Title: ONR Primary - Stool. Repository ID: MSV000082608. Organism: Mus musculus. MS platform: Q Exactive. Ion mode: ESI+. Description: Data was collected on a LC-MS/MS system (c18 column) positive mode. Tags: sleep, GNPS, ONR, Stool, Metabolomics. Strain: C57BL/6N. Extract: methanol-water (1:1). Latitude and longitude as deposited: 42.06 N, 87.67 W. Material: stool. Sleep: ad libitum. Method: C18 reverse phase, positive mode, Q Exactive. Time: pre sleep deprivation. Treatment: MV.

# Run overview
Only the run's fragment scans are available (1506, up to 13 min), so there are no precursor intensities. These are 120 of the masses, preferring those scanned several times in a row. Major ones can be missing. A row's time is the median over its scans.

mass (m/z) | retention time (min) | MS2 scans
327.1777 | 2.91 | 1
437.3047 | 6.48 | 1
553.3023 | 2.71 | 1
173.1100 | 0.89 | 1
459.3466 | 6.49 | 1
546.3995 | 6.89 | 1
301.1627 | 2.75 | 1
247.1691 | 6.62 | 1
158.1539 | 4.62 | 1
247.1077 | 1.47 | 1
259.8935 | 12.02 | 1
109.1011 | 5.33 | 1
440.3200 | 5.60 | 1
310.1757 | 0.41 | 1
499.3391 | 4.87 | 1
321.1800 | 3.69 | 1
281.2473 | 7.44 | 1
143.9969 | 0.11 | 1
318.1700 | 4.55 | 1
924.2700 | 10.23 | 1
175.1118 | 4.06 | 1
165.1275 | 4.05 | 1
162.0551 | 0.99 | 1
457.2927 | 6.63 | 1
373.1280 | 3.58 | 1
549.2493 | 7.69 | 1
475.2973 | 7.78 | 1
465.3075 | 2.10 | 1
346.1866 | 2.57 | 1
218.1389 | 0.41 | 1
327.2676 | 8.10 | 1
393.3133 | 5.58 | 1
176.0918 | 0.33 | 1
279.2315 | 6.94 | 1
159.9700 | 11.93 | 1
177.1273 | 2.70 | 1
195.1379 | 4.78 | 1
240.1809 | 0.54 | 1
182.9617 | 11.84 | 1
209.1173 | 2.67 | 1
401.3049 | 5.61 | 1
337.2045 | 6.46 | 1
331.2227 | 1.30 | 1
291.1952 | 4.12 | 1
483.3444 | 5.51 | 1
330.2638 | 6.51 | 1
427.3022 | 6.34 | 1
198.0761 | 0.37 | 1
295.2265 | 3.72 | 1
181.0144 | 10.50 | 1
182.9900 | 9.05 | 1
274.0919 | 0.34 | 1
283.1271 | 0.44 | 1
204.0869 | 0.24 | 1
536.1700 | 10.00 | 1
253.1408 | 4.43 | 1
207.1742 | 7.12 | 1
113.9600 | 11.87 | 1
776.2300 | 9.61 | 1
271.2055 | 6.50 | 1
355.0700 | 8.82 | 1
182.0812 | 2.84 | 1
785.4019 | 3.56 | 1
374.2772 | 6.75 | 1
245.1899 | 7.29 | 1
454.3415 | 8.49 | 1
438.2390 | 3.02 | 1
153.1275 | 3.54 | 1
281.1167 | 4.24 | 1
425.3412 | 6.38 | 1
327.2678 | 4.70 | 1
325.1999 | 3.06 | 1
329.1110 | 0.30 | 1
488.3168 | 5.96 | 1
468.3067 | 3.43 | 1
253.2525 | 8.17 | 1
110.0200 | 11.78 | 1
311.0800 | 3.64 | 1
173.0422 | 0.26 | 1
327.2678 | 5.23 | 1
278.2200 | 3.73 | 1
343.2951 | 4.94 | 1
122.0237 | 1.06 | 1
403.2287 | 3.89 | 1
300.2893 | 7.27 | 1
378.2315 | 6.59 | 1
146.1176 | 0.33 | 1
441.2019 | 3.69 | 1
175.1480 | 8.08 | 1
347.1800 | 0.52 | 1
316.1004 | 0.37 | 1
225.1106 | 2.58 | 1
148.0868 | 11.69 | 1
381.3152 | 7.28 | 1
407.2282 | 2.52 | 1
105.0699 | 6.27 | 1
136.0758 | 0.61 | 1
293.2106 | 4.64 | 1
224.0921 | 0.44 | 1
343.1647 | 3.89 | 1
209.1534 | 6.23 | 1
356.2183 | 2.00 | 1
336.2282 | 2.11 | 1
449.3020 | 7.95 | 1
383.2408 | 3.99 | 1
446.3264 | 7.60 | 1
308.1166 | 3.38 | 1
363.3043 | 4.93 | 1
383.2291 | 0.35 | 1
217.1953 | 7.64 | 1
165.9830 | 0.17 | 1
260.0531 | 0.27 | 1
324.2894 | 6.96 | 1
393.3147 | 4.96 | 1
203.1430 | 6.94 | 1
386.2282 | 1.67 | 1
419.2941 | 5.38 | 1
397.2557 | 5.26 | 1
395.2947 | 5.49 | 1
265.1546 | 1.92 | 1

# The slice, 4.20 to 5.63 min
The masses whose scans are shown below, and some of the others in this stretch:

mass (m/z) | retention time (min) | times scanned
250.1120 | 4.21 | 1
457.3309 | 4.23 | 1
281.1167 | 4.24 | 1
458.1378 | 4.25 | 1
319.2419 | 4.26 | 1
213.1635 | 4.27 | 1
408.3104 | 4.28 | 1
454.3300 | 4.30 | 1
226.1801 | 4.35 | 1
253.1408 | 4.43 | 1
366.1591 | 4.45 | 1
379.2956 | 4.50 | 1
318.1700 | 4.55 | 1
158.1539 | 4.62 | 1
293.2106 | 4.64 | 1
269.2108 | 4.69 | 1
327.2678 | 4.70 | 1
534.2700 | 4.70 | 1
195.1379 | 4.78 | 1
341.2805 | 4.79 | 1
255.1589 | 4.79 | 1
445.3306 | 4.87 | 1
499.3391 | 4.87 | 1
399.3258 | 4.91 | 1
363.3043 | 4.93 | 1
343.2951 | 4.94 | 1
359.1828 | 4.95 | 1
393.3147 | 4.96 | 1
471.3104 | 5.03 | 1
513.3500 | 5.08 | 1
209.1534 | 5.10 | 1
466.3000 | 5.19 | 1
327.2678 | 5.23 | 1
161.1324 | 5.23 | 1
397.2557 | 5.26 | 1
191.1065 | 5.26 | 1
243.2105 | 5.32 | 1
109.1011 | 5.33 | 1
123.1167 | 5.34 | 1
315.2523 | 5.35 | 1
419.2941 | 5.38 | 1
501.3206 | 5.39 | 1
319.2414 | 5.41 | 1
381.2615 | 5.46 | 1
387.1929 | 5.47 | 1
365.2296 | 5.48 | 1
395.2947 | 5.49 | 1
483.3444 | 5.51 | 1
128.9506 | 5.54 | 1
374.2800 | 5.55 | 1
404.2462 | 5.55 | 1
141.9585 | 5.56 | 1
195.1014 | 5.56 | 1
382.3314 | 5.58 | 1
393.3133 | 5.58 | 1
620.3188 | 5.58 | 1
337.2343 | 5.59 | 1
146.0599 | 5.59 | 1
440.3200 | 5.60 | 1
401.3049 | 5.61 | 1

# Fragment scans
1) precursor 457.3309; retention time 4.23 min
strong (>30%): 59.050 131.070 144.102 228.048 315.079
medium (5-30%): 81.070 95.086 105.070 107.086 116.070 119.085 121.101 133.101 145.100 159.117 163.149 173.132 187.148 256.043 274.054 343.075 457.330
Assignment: Ion formula C29H45O4+; adduct and structure open. This scan alone may not settle the call. Much of the strong signal is not assigned to this ion.

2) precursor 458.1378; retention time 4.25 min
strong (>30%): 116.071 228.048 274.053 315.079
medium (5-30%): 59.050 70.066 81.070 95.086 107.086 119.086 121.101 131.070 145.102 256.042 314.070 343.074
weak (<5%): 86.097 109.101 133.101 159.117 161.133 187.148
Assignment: Best ion formula, uncertain: C22H24N3O6S+. Likely class: Carboxylic acids and derivatives.
Fragment ions: m/z 59.050 C3H7O+; m/z 70.066 C4H8N+; m/z 81.070 C6H9+; m/z 95.086 C7H11+; m/z 107.086 C8H11+; m/z 109.101 C8H13+; m/z 116.071 C5H10NO2+; m/z 119.086 C9H11+; m/z 121.101 C9H13+; m/z 131.070 C6H11O3+; m/z 133.101 C10H13+; m/z 145.102 C11H13+; m/z 159.117 C12H15+; m/z 228.048 C13H10NOS+; m/z 256.042 C14H10NO2S+; m/z 274.053 C14H12NO3S+ (loss of C8H12N2O3); m/z 314.070 C13H16NO6S+ (loss of C9H8N2); m/z 315.079 C16H15N2O3S+ (loss of C6H9NO3); m/z 343.074 C17H15N2O4S+ (loss of C5H9NO2)
Structure candidates for C22H23N3O6S [M+H]+, most likely first: O=C(NC(CO)C(=O)N1CCCC1C(=O)O)C1CSC(c2ccc3ccccc3c2O)=N1 (in silico) 16%; other 84%

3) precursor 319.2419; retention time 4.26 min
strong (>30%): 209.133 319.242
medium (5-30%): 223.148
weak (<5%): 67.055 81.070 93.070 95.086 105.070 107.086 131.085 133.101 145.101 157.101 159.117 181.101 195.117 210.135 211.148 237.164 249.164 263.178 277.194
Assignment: Best ion formula, uncertain: C24H31+.
Fragment ions: m/z 67.055 C5H7+; m/z 81.070 C6H9+; m/z 93.070 C7H9+; m/z 95.086 C7H11+; m/z 105.070 C8H9+; m/z 107.086 C8H11+; m/z 131.085 C10H11+ (loss of C14H20); m/z 133.101 C10H13+ (loss of C14H18); m/z 145.101 C11H13+ (loss of C13H18); m/z 157.101 C12H13+ (loss of C12H18); m/z 159.117 C12H15+ (loss of C12H16); m/z 181.101 C14H13+ (loss of C10H18); m/z 195.117 C15H15+ (loss of C9H16); m/z 209.133 C16H17+ (loss of C8H14); m/z 211.148 C16H19+ (loss of C8H12); m/z 223.148 C17H19+ (loss of C7H12); m/z 237.164 C18H21+ (loss of C6H10); m/z 249.164 C19H21+ (loss of C5H10); m/z 263.178 C20H23+ (loss of C4H8); m/z 277.194 C21H25+ (loss of C3H6); m/z 319.242 precursor

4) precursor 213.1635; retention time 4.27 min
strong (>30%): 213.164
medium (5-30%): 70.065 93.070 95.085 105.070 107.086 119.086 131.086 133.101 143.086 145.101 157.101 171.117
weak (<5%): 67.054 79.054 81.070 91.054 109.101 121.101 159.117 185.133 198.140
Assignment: Neutral losses: C2H4 to 185.133, C3H6 to 171.117, C4H8 to 157.101, C5H8 to 145.101. Low-mass fragments fit 171.117 C13H15+, 159.117 C12H15+, 157.101 C12H13+, 145.101 C11H13+, 143.086 C11H11+, 133.101 C10H13+, 131.086 C10H11+, 121.101 C9H13+, 119.086 C9H11+, 109.101 C8H13+, 107.086 C8H11+, 105.070 C8H9+, 95.085 C7H11+, 93.070 C7H9+, 91.054 C7H7+, 81.070 C6H9+, 79.054 C6H7+, 67.054 C5H7+. Often a marker: 91.054 (benzyl or tropylium); isomers are possible. Formula: undetermined. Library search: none.

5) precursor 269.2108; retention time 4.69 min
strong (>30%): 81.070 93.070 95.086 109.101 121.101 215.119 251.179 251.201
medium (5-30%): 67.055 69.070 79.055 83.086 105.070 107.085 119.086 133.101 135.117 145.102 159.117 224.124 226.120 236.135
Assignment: Ion formula C16H29O3+; adduct and structure open.
Fragment ions: m/z 67.055 C5H7+; m/z 69.070 C5H9+; m/z 79.055 C6H7+ (loss of C10H22O3); m/z 81.070 C6H9+ (loss of C10H20O3); m/z 83.086 C6H11+ (loss of C10H18O3); m/z 93.070 C7H9+ (loss of C9H20O3); m/z 95.086 C7H11+ (loss of C9H18O3); m/z 105.070 C8H9+; m/z 107.085 C8H11+ (loss of C8H18O3); m/z 109.101 C8H13+ (loss of C8H16O3); m/z 119.086 C9H11+; m/z 121.101 C9H13+ (loss of C7H16O3); m/z 133.101 C10H13+; m/z 135.117 C10H15+ (loss of C6H14O3); m/z 145.102 C11H13+; m/z 251.201 C16H27O2+ (loss of H2O)

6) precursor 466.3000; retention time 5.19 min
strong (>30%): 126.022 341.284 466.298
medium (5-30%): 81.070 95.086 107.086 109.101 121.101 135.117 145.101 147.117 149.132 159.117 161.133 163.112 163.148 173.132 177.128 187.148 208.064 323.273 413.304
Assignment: Putatively Taurolithocholic acid (C26H45NO5S, [M+H-H2O]+): CC(CCC(=O)NCCS(=O)(=O)O)C1CCC2C3CCC4CC(O)CCC4(C)C3CCC12C Alternative with the same formula: (((7b)-7-hydroxy-24-oxocholan-24-yl)amino)ethanesulfonic acid (CC(CCC(=O)NCCS(=O)(=O)O)C1CCC2C3C(O)CC4CCCCC4(C)C3CCC12C). Belongs to Steroids and steroid derivatives.
Fragment ions: m/z 81.070 C6H9+; m/z 95.086 C7H11+; m/z 107.086 C8H11+; m/z 109.101 C8H13+; m/z 121.101 C9H13+; m/z 126.022 C2H8NO3S+; m/z 135.117 C10H15+; m/z 145.101 C11H13+; m/z 147.117 C11H15+; m/z 149.132 C11H17+; m/z 159.117 C12H15+; m/z 161.133 C12H17+; m/z 163.112 C11H15O+; m/z 163.148 C12H19+; m/z 173.132 C13H17+; m/z 177.128 C12H17O+; m/z 187.148 C14H19+; m/z 208.064 C7H14NO4S+; m/z 323.273 C24H35+; m/z 341.284 C24H37O+ (loss of C2H7NO3S); m/z 466.298 precursor

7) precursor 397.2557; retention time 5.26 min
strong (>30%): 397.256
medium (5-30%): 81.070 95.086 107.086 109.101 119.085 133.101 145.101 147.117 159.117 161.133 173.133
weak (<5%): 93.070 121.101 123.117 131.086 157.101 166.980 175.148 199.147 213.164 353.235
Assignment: Ion formula C20H38NaO6+; adduct and structure open. This ion alone may not settle the call.
Fragment ions: m/z 81.070 C6H9+; m/z 93.070 C7H9+; m/z 95.086 C7H11+; m/z 107.086 C8H11+; m/z 109.101 C8H13+; m/z 119.085 C9H11+; m/z 121.101 C9H13+; m/z 123.117 C9H15+; m/z 131.086 C10H11+; m/z 133.101 C10H13+; m/z 145.101 C11H13+; m/z 147.117 C11H15+; m/z 157.101 C12H13+; m/z 159.117 C12H15+; m/z 161.133 C12H17+; m/z 173.133 C13H17+; m/z 175.148 C13H19+; m/z 213.164 C16H21+; m/z 397.256 precursor

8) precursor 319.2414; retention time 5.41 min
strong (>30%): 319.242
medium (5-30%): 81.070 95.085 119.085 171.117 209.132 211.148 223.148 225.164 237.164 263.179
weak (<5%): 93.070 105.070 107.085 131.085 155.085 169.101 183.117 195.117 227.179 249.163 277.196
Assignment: Best ion formula, uncertain: C24H31+.
Fragment ions: m/z 81.070 C6H9+; m/z 93.070 C7H9+; m/z 95.085 C7H11+; m/z 105.070 C8H9+; m/z 107.085 C8H11+; m/z 119.085 C9H11+; m/z 131.085 C10H11+ (loss of C14H20); m/z 155.085 C12H11+ (loss of C12H20); m/z 169.101 C13H13+ (loss of C11H18); m/z 171.117 C13H15+ (loss of C11H16); m/z 183.117 C14H15+ (loss of C10H16); m/z 195.117 C15H15+ (loss of C9H16); m/z 209.132 C16H17+ (loss of C8H14); m/z 211.148 C16H19+ (loss of C8H12); m/z 223.148 C17H19+ (loss of C7H12); m/z 225.164 C17H21+ (loss of C7H10); m/z 227.179 C17H23+ (loss of C7H8); m/z 237.164 C18H21+ (loss of C6H10); m/z 249.163 C19H21+ (loss of C5H10); m/z 263.179 C20H23+ (loss of C4H8); m/z 277.196 C21H25+ (loss of C3H6); m/z 319.242 precursor

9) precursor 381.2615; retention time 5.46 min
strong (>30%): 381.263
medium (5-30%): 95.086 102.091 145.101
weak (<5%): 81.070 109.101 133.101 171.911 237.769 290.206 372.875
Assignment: Low-mass fragments fit 145.101 C11H13+, 133.101 C10H13+, 109.101 C8H13+, 102.091 C5H12NO+, 95.086 C7H11+, 81.070 C6H9+. Formula: undetermined. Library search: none.

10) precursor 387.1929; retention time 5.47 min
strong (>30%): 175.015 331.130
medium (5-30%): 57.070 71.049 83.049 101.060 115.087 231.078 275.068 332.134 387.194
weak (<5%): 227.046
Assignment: Best ion formula, uncertain: C21H27N2O5+.
Fragment ions: m/z 57.070 C4H9+; m/z 71.049 C4H7O+; m/z 83.049 C5H7O+; m/z 101.060 C5H9O2+; m/z 115.087 C5H11N2O+; m/z 275.068 C13H11N2O5+ (loss of C8H16); m/z 331.130 C17H19N2O5+ (loss of C4H8); m/z 387.194 precursor

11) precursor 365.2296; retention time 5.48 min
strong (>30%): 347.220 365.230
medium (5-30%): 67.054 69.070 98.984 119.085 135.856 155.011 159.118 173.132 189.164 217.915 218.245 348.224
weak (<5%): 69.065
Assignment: Best ion formula, uncertain: C19H34NaO5+. This scan alone may not settle the call.
Fragment ions: m/z 67.054 C5H7+; m/z 69.070 C5H9+; m/z 119.085 C9H11+; m/z 159.118 C12H15+; m/z 173.132 C13H17+; m/z 189.164 C14H21+; m/z 347.220 C19H32NaO4+ (loss of H2O); m/z 365.230 precursor

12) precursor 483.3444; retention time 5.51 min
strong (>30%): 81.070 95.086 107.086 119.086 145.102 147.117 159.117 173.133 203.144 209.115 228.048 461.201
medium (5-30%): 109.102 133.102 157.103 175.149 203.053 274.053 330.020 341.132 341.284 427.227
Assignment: Low-mass fragments fit 173.133 C13H17+, 159.117 C12H15+, 147.117 C11H15+, 145.102 C11H13+, 133.102 C10H13+, 119.086 C9H11+, 109.102 C8H13+, 107.086 C8H11+, 95.086 C7H11+, 81.070 C6H9+. Formula: undetermined. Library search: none.

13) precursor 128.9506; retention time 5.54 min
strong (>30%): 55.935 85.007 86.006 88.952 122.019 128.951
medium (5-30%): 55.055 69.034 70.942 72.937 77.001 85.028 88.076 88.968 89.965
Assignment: Likely inorganic or metal-containing ion.

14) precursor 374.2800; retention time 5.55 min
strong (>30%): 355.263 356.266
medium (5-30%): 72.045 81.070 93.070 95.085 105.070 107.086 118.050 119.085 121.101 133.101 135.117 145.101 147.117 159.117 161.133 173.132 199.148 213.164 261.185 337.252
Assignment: Low-mass fragments fit 173.132 C13H17+, 161.133 C12H17+, 159.117 C12H15+, 147.117 C11H15+, 145.101 C11H13+, 135.117 C10H15+, 133.101 C10H13+, 121.101 C9H13+, 119.085 C9H11+, 118.050 C4H8NO3+, 107.086 C8H11+, 105.070 C8H9+, 95.085 C7H11+, 93.070 C7H9+, 81.070 C6H9+, 72.045 C3H6NO+. Formula: undetermined. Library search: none.

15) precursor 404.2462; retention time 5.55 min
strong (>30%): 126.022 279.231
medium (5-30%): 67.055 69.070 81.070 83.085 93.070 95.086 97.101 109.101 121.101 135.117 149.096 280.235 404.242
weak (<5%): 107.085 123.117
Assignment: Tentatively the lipid FA 18:2;O amide of taurine (C20H37NO5S, [M+H]+).
Fragment ions: m/z 67.055 C5H7+; m/z 69.070 C5H9+; m/z 81.070 C6H9+; m/z 83.085 C6H11+; m/z 93.070 C7H9+; m/z 95.086 C7H11+; m/z 97.101 C7H13+; m/z 109.101 C8H13+; m/z 121.101 C9H13+; m/z 126.022 C2H8NO3S+; m/z 135.117 C10H15+; m/z 149.096 C10H13O+; m/z 279.231 C18H31O2+ (loss of C2H7NO3S); m/z 404.242 precursor

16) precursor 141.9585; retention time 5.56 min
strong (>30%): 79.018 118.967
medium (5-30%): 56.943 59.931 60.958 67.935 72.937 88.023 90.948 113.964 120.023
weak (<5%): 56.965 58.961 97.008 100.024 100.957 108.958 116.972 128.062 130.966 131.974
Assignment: Likely inorganic or metal-containing ion.

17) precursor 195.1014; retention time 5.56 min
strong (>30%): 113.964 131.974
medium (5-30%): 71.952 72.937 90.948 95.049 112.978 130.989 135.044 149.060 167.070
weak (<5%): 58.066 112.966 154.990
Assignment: Likely formula C11H14O3 ([M+H]+, ion C11H15O3+). Much of the strong signal is not assigned to this ion.

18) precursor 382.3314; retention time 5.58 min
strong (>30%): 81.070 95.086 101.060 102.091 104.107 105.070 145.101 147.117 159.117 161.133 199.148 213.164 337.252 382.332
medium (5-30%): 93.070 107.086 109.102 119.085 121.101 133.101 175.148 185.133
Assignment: Ion formula C23H44NO3+; adduct and structure open. Likely class: Fatty Acyls. This scan alone may not settle the call.
Fragment ions: m/z 81.070 C6H9+; m/z 93.070 C7H9+; m/z 95.086 C7H11+; m/z 101.060 C5H9O2+; m/z 102.091 C5H12NO+; m/z 104.107 C5H14NO+; m/z 105.070 C8H9+; m/z 107.086 C8H11+; m/z 109.102 C8H13+; m/z 119.085 C9H11+; m/z 121.101 C9H13+; m/z 133.101 C10H13+; m/z 145.101 C11H13+; m/z 147.117 C11H15+; m/z 159.117 C12H15+; m/z 161.133 C12H17+; m/z 175.148 C13H19+; m/z 185.133 C14H17+; m/z 199.148 C15H19+; m/z 382.332 precursor

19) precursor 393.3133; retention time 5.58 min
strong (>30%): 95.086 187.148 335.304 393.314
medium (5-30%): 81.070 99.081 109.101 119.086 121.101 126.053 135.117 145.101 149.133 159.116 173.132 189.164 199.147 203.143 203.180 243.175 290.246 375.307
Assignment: Best ion formula, uncertain: C28H41O+. This ion alone may not settle the call.
Fragment ions: m/z 81.070 C6H9+; m/z 95.086 C7H11+; m/z 99.081 C6H11O+; m/z 109.101 C8H13+; m/z 119.086 C9H11+; m/z 121.101 C9H13+; m/z 135.117 C10H15+; m/z 145.101 C11H13+; m/z 149.133 C11H17+; m/z 159.116 C12H15+; m/z 173.132 C13H17+; m/z 187.148 C14H19+; m/z 189.164 C14H21+; m/z 203.143 C14H19O+ (loss of C14H22); m/z 203.180 C15H23+ (loss of C13H18O); m/z 243.175 C17H23O+ (loss of C11H18); m/z 393.314 precursor

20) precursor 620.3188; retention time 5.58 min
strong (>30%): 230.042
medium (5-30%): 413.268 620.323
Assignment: Best ion formula, uncertain: C29H51NO11P+. This ion alone may not settle the call.
Fragment ions: m/z 230.042 C5H13NO7P+; m/z 620.323 precursor

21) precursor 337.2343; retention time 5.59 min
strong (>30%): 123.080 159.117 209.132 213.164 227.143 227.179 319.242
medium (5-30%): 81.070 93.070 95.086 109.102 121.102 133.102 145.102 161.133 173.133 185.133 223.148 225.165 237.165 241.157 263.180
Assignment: Likely formula C18H34O4 ([M+Na]+, ion C18H34NaO4+). This ion alone may not settle the call.
Fragment ions: m/z 81.070 C6H9+; m/z 93.070 C7H9+; m/z 95.086 C7H11+; m/z 109.102 C8H13+; m/z 121.102 C9H13+; m/z 123.080 C8H11O+; m/z 133.102 C10H13+; m/z 145.102 C11H13+; m/z 159.117 C12H15+; m/z 161.133 C12H17+; m/z 173.133 C13H17+; m/z 185.133 C14H17+; m/z 213.164 C16H21+; m/z 227.179 C17H23+

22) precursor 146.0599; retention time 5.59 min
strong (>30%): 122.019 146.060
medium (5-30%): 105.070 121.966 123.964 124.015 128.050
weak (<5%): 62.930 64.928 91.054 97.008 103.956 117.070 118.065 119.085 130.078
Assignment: Ion formula C9H8NO+; adduct and structure open.

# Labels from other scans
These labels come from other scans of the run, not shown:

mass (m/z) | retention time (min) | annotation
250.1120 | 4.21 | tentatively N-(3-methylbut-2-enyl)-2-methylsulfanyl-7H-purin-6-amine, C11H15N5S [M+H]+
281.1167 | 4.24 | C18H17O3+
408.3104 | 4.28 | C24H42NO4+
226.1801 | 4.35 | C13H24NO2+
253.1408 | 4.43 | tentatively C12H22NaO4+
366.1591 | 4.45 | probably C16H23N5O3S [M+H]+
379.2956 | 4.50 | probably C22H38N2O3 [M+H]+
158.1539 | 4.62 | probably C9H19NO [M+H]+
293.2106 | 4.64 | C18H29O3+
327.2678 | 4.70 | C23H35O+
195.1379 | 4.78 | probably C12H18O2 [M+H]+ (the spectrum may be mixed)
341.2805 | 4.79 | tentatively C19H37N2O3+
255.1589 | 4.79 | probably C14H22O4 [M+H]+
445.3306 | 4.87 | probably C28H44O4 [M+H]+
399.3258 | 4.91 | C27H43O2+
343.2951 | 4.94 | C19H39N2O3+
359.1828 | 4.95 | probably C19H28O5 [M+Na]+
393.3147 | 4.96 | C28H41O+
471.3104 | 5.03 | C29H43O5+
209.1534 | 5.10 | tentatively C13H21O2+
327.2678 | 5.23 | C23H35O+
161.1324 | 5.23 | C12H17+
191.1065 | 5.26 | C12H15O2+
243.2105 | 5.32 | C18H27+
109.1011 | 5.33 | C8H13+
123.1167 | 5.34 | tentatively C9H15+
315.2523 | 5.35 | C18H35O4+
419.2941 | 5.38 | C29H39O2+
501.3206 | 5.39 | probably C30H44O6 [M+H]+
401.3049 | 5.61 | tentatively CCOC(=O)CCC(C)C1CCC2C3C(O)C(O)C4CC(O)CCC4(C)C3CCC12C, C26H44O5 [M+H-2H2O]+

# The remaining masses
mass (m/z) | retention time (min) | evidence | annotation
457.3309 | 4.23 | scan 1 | probably C29H45O4+ (the spectrum may be mixed)
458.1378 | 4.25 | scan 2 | tentatively C22H24N3O6S+
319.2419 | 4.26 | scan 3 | tentatively C24H31+
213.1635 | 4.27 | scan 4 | not assigned
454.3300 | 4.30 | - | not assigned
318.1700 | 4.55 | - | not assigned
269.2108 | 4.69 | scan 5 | C16H29O3+
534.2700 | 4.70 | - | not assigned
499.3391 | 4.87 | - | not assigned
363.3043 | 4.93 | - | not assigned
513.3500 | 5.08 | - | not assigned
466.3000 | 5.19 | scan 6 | putatively Taurolithocholic acid or an isomer, C26H45NO5S [M+H-H2O]+
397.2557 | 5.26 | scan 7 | probably C20H38NaO6+
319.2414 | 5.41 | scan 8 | tentatively C24H31+
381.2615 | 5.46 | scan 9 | not assigned
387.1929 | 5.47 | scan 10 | tentatively C21H27N2O5+
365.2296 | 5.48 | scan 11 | tentatively C19H34NaO5+
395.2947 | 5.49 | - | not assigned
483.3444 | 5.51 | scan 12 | not assigned
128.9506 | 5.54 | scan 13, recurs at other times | probably an inorganic or metal-containing ion (perhaps background, or a peak's tail)
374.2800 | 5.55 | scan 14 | not assigned
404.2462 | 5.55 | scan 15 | tentatively FA 18:2;O amide of taurine, C20H37NO5S [M+H]+
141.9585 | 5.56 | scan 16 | probably an inorganic or metal-containing ion
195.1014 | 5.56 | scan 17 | probably C11H14O3 [M+H]+ (the spectrum may be mixed)
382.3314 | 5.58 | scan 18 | probably C23H44NO3+
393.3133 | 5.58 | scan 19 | tentatively C28H41O+
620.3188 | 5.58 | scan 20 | tentatively C29H51NO11P+
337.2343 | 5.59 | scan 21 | probably C18H34O4 [M+Na]+
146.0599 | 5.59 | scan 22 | probably C9H8NO+
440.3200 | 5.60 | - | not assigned